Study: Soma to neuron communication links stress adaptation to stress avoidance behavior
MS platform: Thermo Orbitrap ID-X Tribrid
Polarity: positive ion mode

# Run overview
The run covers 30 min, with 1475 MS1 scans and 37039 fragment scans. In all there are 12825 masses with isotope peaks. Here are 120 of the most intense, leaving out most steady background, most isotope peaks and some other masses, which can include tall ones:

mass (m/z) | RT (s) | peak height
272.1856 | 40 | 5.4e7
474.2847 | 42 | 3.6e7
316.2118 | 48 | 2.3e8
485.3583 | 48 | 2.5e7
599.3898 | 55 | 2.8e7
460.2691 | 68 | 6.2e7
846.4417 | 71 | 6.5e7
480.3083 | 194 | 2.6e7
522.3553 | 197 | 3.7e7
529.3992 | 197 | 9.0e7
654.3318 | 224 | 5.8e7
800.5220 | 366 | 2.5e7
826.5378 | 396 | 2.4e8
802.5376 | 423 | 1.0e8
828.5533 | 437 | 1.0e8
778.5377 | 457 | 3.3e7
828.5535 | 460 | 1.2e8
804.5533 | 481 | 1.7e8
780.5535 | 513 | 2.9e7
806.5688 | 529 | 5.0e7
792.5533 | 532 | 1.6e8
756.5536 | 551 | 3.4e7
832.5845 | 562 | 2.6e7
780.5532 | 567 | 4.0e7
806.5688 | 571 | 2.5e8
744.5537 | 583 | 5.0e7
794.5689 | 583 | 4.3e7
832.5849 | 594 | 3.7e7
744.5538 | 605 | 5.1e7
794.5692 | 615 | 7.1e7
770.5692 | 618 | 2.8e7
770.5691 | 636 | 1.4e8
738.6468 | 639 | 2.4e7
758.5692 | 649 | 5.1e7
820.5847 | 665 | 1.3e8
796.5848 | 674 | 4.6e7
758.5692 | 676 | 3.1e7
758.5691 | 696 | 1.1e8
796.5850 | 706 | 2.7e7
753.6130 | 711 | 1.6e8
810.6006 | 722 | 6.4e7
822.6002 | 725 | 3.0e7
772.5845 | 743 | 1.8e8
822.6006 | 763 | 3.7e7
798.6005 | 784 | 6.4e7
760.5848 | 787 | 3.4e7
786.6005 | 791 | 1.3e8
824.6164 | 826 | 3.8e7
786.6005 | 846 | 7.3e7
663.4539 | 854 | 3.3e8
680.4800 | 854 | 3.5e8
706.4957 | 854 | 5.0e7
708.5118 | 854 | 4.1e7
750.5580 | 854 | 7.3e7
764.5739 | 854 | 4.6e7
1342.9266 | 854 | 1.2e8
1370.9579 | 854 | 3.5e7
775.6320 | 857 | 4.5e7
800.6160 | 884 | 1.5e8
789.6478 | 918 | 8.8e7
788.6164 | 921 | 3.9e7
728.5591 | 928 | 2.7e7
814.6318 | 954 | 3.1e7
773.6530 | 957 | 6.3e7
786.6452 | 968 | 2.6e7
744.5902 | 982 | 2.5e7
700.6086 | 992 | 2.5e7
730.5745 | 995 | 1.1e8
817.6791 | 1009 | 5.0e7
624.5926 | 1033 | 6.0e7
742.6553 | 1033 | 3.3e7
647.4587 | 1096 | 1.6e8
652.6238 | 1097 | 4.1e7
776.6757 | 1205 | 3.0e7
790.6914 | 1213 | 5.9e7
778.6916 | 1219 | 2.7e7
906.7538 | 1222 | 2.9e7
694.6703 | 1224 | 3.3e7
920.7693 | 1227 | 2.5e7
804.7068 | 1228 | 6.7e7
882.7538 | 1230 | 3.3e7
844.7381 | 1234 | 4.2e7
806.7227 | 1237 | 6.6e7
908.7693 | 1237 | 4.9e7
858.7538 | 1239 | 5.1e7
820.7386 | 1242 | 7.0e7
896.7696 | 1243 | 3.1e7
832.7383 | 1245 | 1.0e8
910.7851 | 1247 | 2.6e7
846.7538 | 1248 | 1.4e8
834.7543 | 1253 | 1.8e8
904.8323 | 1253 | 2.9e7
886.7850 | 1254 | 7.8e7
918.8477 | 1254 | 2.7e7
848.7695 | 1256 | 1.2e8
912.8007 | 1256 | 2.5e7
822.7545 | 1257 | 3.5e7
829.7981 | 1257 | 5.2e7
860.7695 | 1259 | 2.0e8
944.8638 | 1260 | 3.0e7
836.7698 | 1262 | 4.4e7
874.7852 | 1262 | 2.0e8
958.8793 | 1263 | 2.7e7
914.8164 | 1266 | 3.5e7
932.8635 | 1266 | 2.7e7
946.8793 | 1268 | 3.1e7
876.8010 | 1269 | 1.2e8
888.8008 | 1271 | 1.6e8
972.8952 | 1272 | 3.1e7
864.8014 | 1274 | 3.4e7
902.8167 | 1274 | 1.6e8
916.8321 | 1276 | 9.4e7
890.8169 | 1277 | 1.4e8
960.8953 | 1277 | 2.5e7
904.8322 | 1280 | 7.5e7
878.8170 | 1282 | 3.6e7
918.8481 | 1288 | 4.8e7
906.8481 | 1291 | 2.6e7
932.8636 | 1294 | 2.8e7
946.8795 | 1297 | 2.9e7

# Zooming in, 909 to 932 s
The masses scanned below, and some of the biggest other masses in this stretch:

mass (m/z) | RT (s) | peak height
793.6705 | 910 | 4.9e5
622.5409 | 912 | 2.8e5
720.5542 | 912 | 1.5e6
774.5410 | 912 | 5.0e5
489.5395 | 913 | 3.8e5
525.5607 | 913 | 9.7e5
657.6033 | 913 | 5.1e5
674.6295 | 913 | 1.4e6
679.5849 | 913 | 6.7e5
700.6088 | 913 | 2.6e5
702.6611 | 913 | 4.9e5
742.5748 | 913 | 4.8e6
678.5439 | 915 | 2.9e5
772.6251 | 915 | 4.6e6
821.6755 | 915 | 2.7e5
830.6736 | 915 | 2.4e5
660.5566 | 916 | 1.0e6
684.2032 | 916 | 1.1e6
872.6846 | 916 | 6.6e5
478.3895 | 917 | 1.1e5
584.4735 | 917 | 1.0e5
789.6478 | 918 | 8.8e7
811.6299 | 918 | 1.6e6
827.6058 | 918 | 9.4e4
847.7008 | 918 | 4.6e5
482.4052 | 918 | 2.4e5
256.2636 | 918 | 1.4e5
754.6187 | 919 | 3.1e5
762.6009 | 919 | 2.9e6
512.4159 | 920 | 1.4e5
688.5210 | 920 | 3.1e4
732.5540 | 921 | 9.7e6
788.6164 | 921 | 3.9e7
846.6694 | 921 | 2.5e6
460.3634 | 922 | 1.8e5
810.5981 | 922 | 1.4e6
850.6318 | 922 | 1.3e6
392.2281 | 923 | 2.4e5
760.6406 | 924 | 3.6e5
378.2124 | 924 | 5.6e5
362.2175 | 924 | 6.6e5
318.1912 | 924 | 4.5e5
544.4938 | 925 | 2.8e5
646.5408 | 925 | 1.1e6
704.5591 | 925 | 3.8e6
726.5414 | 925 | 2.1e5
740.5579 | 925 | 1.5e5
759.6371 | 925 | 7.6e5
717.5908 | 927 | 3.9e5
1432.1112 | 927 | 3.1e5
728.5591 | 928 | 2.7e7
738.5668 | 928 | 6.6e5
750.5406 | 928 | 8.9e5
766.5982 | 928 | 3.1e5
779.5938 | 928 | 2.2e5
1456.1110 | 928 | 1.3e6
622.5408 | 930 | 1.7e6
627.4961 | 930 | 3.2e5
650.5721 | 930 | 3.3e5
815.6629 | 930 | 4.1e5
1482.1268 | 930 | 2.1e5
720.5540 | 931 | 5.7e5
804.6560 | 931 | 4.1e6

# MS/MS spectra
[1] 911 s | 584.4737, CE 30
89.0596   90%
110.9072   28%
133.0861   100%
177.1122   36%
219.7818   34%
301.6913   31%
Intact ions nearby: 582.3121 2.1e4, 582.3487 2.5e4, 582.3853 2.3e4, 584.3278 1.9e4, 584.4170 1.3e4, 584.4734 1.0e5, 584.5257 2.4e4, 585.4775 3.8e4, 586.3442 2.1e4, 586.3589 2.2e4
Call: [M+NH4]+ of C30H62O9; a weak lead is CCCCCCCCCCCCCCOCCOCCOCCOCCOCCOCCOCCOCCO or something close to it. Confidence 0.57. Class: Organooxygen compounds.
Fragment ions: 89.0596 C4H9O2+; 133.0861 C6H13O3+; 177.1122 C8H17O4+

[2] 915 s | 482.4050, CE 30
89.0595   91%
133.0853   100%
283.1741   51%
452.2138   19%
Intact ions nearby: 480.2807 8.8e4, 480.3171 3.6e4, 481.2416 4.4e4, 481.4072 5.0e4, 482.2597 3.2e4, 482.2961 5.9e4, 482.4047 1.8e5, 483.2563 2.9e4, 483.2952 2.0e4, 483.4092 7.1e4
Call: C25H56NO7+; most likely C25H52O7 as [M+NH4]+. No structure assigned. Confidence 0.87. Class: Organooxygen compounds. This scan alone may not settle the call.
Chance of each structure for C25H52O7 [M+NH4]+: 0.25 CCCCCCCCCCCCCOCCOCCOCCOCCOCCOCCO; 0.05 CCCCCCCCCCCC(C)OCCOCCOCCOCCOCCOCCO (in silico); 0.70 something else
Fragment ions: 283.1741 C12H27O7+ loss of C13H29N

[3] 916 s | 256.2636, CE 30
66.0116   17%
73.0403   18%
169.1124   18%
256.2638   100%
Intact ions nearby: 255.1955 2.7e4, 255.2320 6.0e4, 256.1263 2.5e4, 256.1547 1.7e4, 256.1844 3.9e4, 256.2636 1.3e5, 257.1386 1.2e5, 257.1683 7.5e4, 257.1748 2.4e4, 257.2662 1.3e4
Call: Ion formula probably C16H34NO+. Possibly formed in the source.

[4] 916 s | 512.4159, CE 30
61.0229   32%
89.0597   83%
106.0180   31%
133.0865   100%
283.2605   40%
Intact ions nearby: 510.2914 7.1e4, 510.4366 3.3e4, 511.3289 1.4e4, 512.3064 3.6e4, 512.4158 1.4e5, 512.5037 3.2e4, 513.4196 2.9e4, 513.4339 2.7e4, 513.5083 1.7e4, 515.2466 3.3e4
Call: C26H58NO8+; most likely C26H54O8 as [M+NH4]+. No structure assigned. Confidence 0.72. Class: Organooxygen compounds.
Chance of each structure for C26H54O8 [M+NH4]+: 0.29 Dodecylheptaglycol, CCCCCCCCCCCCOCCOCCOCCOCCOCCOCCOCCO; 0.08 CCCCCCOCCOCCOCCOCCOCCOCCOCCOCCCCCC; 0.06 CCCCCCCOCCOCCOCCOCCOCCOCCOCCOCCCCC; 0.57 something else
Fragment ions: 89.0597 C4H9O2+; 133.0865 C6H13O3+

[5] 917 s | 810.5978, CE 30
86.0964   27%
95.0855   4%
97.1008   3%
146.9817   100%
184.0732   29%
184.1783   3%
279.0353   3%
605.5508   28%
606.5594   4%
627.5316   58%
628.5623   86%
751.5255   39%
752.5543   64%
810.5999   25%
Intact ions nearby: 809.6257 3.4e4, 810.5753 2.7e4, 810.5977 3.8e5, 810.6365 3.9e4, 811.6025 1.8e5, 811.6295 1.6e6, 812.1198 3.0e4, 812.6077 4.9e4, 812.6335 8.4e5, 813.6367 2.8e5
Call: Composition C44H86NNaO8P+; not identified further. This scan alone may not settle the call. Confidence 0.93.
Fragment ions: 86.0964 C5H12N+; 146.9817 C2H5NaO4P+; 605.5508 C39H73O4+; 627.5316 C39H72NaO4+ loss of C5H14NO4P; 628.5623 C39H75NNaO3+ loss of C5H11O5P; 751.5255 C41H77NaO8P+ loss of C3H9N; 752.5543 C41H80NNaO7P+ loss of C3H6O; 810.5999 precursor

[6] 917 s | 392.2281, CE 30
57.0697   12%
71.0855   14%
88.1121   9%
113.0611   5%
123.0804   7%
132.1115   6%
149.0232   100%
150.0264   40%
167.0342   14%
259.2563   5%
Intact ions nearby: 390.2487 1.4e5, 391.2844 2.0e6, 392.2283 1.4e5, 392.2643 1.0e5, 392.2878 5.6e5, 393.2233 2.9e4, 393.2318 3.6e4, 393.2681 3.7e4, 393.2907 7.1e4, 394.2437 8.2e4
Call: Ion formula probably C18H34NO8+. This spectrum alone may not be enough to confirm it. Confidence 0.73. The spectrum may be mixed.
Fragment ions: 57.0697 C4H9+; 71.0855 C5H11+; 123.0804 C8H11O+; 149.0232 C8H5O3+; 167.0342 C8H7O4+

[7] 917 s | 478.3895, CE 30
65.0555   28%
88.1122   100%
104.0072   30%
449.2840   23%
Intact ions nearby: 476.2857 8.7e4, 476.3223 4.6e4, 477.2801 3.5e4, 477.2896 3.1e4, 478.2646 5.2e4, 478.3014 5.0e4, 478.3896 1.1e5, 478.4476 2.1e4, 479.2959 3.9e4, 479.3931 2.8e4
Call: Ion formula probably C29H52NO4+. This scan alone may not settle the call. Confidence 0.89. The spectrum may be mixed.
Fragment ions: 88.1122 C5H14N+

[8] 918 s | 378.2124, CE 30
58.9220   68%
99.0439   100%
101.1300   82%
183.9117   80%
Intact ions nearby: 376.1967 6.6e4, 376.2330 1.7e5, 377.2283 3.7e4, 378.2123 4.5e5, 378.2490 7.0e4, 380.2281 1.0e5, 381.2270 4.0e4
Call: Ion formula probably C17H32NO8+. This scan alone may not settle the call. Some main peaks are unassigned, so the spectrum may be mixed.

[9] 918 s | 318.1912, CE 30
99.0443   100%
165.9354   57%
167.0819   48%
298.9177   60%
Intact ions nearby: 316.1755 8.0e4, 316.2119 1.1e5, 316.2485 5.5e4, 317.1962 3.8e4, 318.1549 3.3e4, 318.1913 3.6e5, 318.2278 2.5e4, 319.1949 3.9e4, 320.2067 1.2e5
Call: Ion formula probably C15H28NO6+. This scan alone may not settle the call. Some main peaks are unassigned, so the spectrum may be mixed.

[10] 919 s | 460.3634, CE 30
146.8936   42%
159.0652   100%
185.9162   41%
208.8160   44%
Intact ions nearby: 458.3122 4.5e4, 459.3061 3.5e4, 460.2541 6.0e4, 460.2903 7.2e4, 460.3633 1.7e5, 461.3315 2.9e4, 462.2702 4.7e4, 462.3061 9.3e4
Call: Ion formula probably C25H50NO6+. This scan alone may not settle the call. Some main peaks are unassigned, so the spectrum may be mixed.

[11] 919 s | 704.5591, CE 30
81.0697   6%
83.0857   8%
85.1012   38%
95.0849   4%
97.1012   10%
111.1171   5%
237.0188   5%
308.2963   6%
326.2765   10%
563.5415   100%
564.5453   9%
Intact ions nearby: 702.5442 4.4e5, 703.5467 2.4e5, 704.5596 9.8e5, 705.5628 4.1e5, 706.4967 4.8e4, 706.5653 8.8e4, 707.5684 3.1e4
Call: Composition C39H79NO7P+; not identified further.

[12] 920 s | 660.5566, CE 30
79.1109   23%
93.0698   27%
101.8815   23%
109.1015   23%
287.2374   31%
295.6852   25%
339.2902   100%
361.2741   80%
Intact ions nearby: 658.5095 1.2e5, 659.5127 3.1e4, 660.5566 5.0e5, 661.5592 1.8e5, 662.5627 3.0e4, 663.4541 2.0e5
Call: Composition C41H74NO5+; not identified further.

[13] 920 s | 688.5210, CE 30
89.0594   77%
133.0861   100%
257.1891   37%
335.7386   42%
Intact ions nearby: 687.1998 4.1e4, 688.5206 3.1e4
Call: Ion formula probably C34H74NO12+. Confidence 0.68.
Chance of each structure for C34H70O12 [M+NH4]+: 0.18 CCCCCCCCCCCCOCCOCCOCCOCCOCCOCCOCCOCCOCCOCCOCCO; 0.03 CCCCCCCOCCOCCOCCOCCOCCOCCOCCOCCOCCOCCOCCOCCCCC; 0.79 something else
Fragment ions: 89.0594 C4H9O2+; 133.0861 C6H13O3+; 257.1891 C18H25O+

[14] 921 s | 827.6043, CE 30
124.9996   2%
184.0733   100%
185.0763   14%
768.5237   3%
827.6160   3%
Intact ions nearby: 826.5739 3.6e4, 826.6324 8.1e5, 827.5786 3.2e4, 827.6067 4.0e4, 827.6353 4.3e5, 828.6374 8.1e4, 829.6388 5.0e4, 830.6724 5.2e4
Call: Ion formula probably C44H89KN2O7P+. Another ion of the same compound would help confirm this. Confidence 0.67. The spectrum may be mixed.

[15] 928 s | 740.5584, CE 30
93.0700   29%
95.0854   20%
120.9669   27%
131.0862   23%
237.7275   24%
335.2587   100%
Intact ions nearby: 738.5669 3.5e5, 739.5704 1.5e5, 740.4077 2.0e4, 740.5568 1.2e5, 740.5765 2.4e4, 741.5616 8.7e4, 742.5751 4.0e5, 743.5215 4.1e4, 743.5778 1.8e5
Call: Ion formula probably C42H79NO7P+. Confidence 0.69.
Fragment ions: 93.0700 C7H9+; 95.0854 C7H11+; 131.0862 C10H11+

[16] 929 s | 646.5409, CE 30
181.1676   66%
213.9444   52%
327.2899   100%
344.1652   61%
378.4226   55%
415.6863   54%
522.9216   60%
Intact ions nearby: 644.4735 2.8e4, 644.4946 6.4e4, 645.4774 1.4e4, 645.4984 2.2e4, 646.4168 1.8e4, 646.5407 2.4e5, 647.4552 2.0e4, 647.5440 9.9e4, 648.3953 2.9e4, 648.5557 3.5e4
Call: Ion formula probably C40H72NO5+. This scan alone may not settle the call. Some main peaks are unassigned, so the spectrum may be mixed.

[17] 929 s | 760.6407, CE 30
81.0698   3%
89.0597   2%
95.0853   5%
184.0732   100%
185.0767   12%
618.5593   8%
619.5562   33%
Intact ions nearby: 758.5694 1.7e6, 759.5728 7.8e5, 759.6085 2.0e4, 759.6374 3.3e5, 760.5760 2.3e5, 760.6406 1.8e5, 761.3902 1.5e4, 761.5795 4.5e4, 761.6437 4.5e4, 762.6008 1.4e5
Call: [M+H]+ of SM 38:1;O2, C43H87N2O6P. The selected precursor is its M+1 isotope peak. Confidence 0.93. The spectrum may be mixed.

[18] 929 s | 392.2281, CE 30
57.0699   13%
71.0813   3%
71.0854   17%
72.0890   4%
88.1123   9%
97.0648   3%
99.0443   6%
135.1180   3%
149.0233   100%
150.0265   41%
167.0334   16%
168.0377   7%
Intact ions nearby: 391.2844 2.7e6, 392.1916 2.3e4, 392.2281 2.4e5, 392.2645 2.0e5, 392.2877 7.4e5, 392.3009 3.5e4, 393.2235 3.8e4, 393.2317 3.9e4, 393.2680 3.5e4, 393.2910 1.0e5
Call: Ion formula probably C18H34NO8+. This spectrum alone may not be enough to confirm it. Confidence 0.73. The spectrum may be mixed.
Fragment ions: 57.0699 C4H9+; 71.0854 C5H11+; 99.0443 C5H7O2+; 149.0233 C8H5O3+; 167.0334 C8H7O4+

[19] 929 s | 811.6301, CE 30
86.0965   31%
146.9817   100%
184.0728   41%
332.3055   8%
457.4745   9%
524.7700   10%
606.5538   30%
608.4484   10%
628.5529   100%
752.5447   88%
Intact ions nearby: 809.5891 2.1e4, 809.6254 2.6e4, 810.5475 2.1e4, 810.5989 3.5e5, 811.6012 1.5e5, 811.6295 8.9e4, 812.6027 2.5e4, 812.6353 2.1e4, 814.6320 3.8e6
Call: Elutes with scan 14, and the two masses fit one molecule, C44H89N2O7P, as [M+K]+ there and [M+Na]+ here. Likely the lipid SM 39:1;O3 (C44H89N2O7P, [M+Na]+). Confidence 0.78. The spectrum may be mixed.
Fragment ions: 86.0965 C5H12N+; 146.9817 C2H5NaO4P+

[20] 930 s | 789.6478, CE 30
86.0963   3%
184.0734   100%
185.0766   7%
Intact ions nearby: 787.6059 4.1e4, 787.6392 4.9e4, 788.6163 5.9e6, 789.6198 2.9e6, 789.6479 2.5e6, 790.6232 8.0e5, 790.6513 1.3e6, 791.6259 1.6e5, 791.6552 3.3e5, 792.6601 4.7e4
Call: Comes out with scan 19, and the two masses fit one molecule, C44H89N2O7P, as [M+Na]+ there and [M+H]+ here. The ion is then C44H90N2O7P+.
Fragment ions: 184.0734 C5H15NO4P+

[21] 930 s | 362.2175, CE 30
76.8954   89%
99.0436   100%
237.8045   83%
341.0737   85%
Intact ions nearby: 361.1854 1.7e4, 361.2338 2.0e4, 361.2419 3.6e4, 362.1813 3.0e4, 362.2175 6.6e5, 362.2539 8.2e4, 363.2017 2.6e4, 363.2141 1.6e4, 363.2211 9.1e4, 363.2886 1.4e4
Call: Ion formula probably C17H32NO7+. This scan alone may not settle the call. Some main peaks are unassigned, so the spectrum may be mixed.

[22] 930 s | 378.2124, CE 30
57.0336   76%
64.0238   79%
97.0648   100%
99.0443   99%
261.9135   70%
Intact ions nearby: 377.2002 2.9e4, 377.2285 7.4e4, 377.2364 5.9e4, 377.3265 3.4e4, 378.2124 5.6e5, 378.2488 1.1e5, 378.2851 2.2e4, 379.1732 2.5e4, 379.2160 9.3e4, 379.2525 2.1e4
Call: Composition C17H32NO8+; not identified further. This scan alone may not settle the call. Confidence 0.94.
Fragment ions: 57.0336 C3H5O+; 97.0648 C6H9O+; 99.0443 C5H7O2+

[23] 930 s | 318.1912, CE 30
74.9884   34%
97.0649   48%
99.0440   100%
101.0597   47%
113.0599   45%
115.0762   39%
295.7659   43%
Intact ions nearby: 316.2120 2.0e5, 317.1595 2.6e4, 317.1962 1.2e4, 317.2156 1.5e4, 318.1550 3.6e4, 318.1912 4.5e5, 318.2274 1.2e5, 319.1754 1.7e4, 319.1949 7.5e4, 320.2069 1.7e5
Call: Ion formula probably C15H28NO6+. Confidence 0.87.
Fragment ions: 97.0649 C6H9O+; 99.0440 C5H7O2+; 101.0597 C5H9O2+; 113.0599 C6H9O2+; 115.0762 C6H11O2+

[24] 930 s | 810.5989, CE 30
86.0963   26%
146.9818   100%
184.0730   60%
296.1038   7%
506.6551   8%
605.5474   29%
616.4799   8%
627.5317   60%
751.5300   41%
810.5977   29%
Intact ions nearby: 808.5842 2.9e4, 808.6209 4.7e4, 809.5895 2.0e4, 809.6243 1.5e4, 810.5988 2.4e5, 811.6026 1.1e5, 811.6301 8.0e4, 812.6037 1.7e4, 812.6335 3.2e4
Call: Composition C44H86NNaO8P+; not identified further. This scan alone may not settle the call. Confidence 0.93.
Fragment ions: 86.0963 C5H12N+; 146.9818 C2H5NaO4P+; 605.5474 C37H74NaO4+; 627.5317 C39H72NaO4+ loss of C5H14NO4P; 810.5977 precursor

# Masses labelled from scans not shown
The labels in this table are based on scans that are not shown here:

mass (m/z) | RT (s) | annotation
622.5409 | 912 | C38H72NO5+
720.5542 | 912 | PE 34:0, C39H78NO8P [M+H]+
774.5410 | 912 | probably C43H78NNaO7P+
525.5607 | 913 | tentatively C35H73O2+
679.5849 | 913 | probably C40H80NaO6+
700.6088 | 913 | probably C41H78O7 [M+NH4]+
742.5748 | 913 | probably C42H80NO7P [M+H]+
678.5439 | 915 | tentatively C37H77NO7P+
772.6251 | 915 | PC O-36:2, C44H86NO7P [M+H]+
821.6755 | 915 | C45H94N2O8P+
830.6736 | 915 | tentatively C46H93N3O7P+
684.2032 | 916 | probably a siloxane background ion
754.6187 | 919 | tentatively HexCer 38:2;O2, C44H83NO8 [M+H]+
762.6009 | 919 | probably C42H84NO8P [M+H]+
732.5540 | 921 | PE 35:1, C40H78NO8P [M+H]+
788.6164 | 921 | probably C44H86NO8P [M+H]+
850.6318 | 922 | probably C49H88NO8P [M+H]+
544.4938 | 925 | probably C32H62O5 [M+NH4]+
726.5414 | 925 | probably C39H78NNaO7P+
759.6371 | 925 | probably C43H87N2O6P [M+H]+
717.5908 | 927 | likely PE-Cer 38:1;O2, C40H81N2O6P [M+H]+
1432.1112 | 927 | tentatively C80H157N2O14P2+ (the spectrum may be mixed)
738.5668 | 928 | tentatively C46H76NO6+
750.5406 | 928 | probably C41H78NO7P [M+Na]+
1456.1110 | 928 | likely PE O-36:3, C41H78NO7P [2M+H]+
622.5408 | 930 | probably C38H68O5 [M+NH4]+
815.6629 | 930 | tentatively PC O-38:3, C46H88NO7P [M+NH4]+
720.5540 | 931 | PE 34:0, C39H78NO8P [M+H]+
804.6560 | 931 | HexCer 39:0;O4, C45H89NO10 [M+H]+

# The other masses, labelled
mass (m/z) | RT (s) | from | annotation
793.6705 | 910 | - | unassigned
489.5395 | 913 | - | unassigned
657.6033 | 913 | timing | probably [M+H]+ of the molecule that gives 679.5849 (C40H80O6)
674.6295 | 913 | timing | probably [M+NH4]+ of the molecule that gives 679.5849 (C40H80O6)
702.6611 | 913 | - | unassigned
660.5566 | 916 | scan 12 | probably C41H74NO5+
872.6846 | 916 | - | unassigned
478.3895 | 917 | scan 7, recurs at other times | tentatively C29H52NO4+ (the spectrum may be mixed) (perhaps background, or a peak's tail)
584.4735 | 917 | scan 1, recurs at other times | tentatively CCCCCCCCCCCCCCOCCOCCOCCOCCOCCOCCOCCOCCO or an isomer, C30H62O9 [M+NH4]+, usually a lab contaminant (perhaps background, or a peak's tail)
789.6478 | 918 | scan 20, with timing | probably [M+H]+ of the molecule that gives 811.6299 (likely SM 39:1;O3)
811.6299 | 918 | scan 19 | likely SM 39:1;O3, C44H89N2O7P [M+Na]+ (the spectrum may be mixed)
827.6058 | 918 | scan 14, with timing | probably [M+K]+ of the molecule that gives 811.6299 (likely SM 39:1;O3)
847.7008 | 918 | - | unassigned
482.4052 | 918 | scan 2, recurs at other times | probably C25H52O7 [M+NH4]+ (perhaps background, or a peak's tail)
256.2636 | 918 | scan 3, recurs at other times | tentatively C16H34NO+ (perhaps background, or a peak's tail)
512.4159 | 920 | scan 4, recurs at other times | probably C26H54O8 [M+NH4]+ (perhaps background, or a peak's tail)
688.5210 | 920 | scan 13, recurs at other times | tentatively C34H74NO12+ (perhaps background, or a peak's tail)
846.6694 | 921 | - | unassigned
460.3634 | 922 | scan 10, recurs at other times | tentatively C25H50NO6+ (the spectrum may be mixed) (perhaps background, or a peak's tail)
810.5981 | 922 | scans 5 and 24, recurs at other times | probably C44H86NNaO8P+ (perhaps background, or a peak's tail)
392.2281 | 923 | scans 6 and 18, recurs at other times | tentatively C18H34NO8+ (the spectrum may be mixed) (perhaps background, or a peak's tail)
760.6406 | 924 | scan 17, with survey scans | probably an isotope peak of 759.6371
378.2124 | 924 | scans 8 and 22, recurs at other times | tentatively C17H32NO8+ (the spectrum may be mixed) (perhaps background, or a peak's tail)
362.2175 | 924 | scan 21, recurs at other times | tentatively C17H32NO7+ (the spectrum may be mixed) (perhaps background, or a peak's tail)
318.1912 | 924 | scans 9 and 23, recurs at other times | tentatively C15H28NO6+ (the spectrum may be mixed) (perhaps background, or a peak's tail)
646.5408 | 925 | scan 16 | tentatively C40H72NO5+ (the spectrum may be mixed)
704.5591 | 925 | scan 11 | probably C39H79NO7P+
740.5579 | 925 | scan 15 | tentatively C42H79NO7P+
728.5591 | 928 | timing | probably [M+H]+ of the molecule that gives 1456.1110 (likely PE O-36:3)
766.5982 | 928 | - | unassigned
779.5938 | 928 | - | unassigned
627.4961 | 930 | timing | probably [M+Na]+ of the molecule that gives 622.5408 (C38H68O5)
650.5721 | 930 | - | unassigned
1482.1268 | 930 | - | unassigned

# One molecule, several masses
- At 913 s, 3 masses probably come from one molecule, C40H80O6: 679.5849 [M+Na]+, 657.6033 [M+H]+ and 674.6295 [M+NH4]+.
- At 918 s, 3 masses probably come from one molecule, likely SM 39:1;O3 (C44H89N2O7P): 811.6299 [M+Na]+, 789.6478 [M+H]+ and 827.6058 [M+K]+.
- At 928 s, 2 masses probably come from one molecule, likely PE O-36:3 (C41H78NO7P): 1456.1110 [2M+H]+ and 728.5591 [M+H]+.
- At 930 s, 2 masses probably come from one molecule, C38H68O5: 622.5408 [M+NH4]+ and 627.4961 [M+Na]+.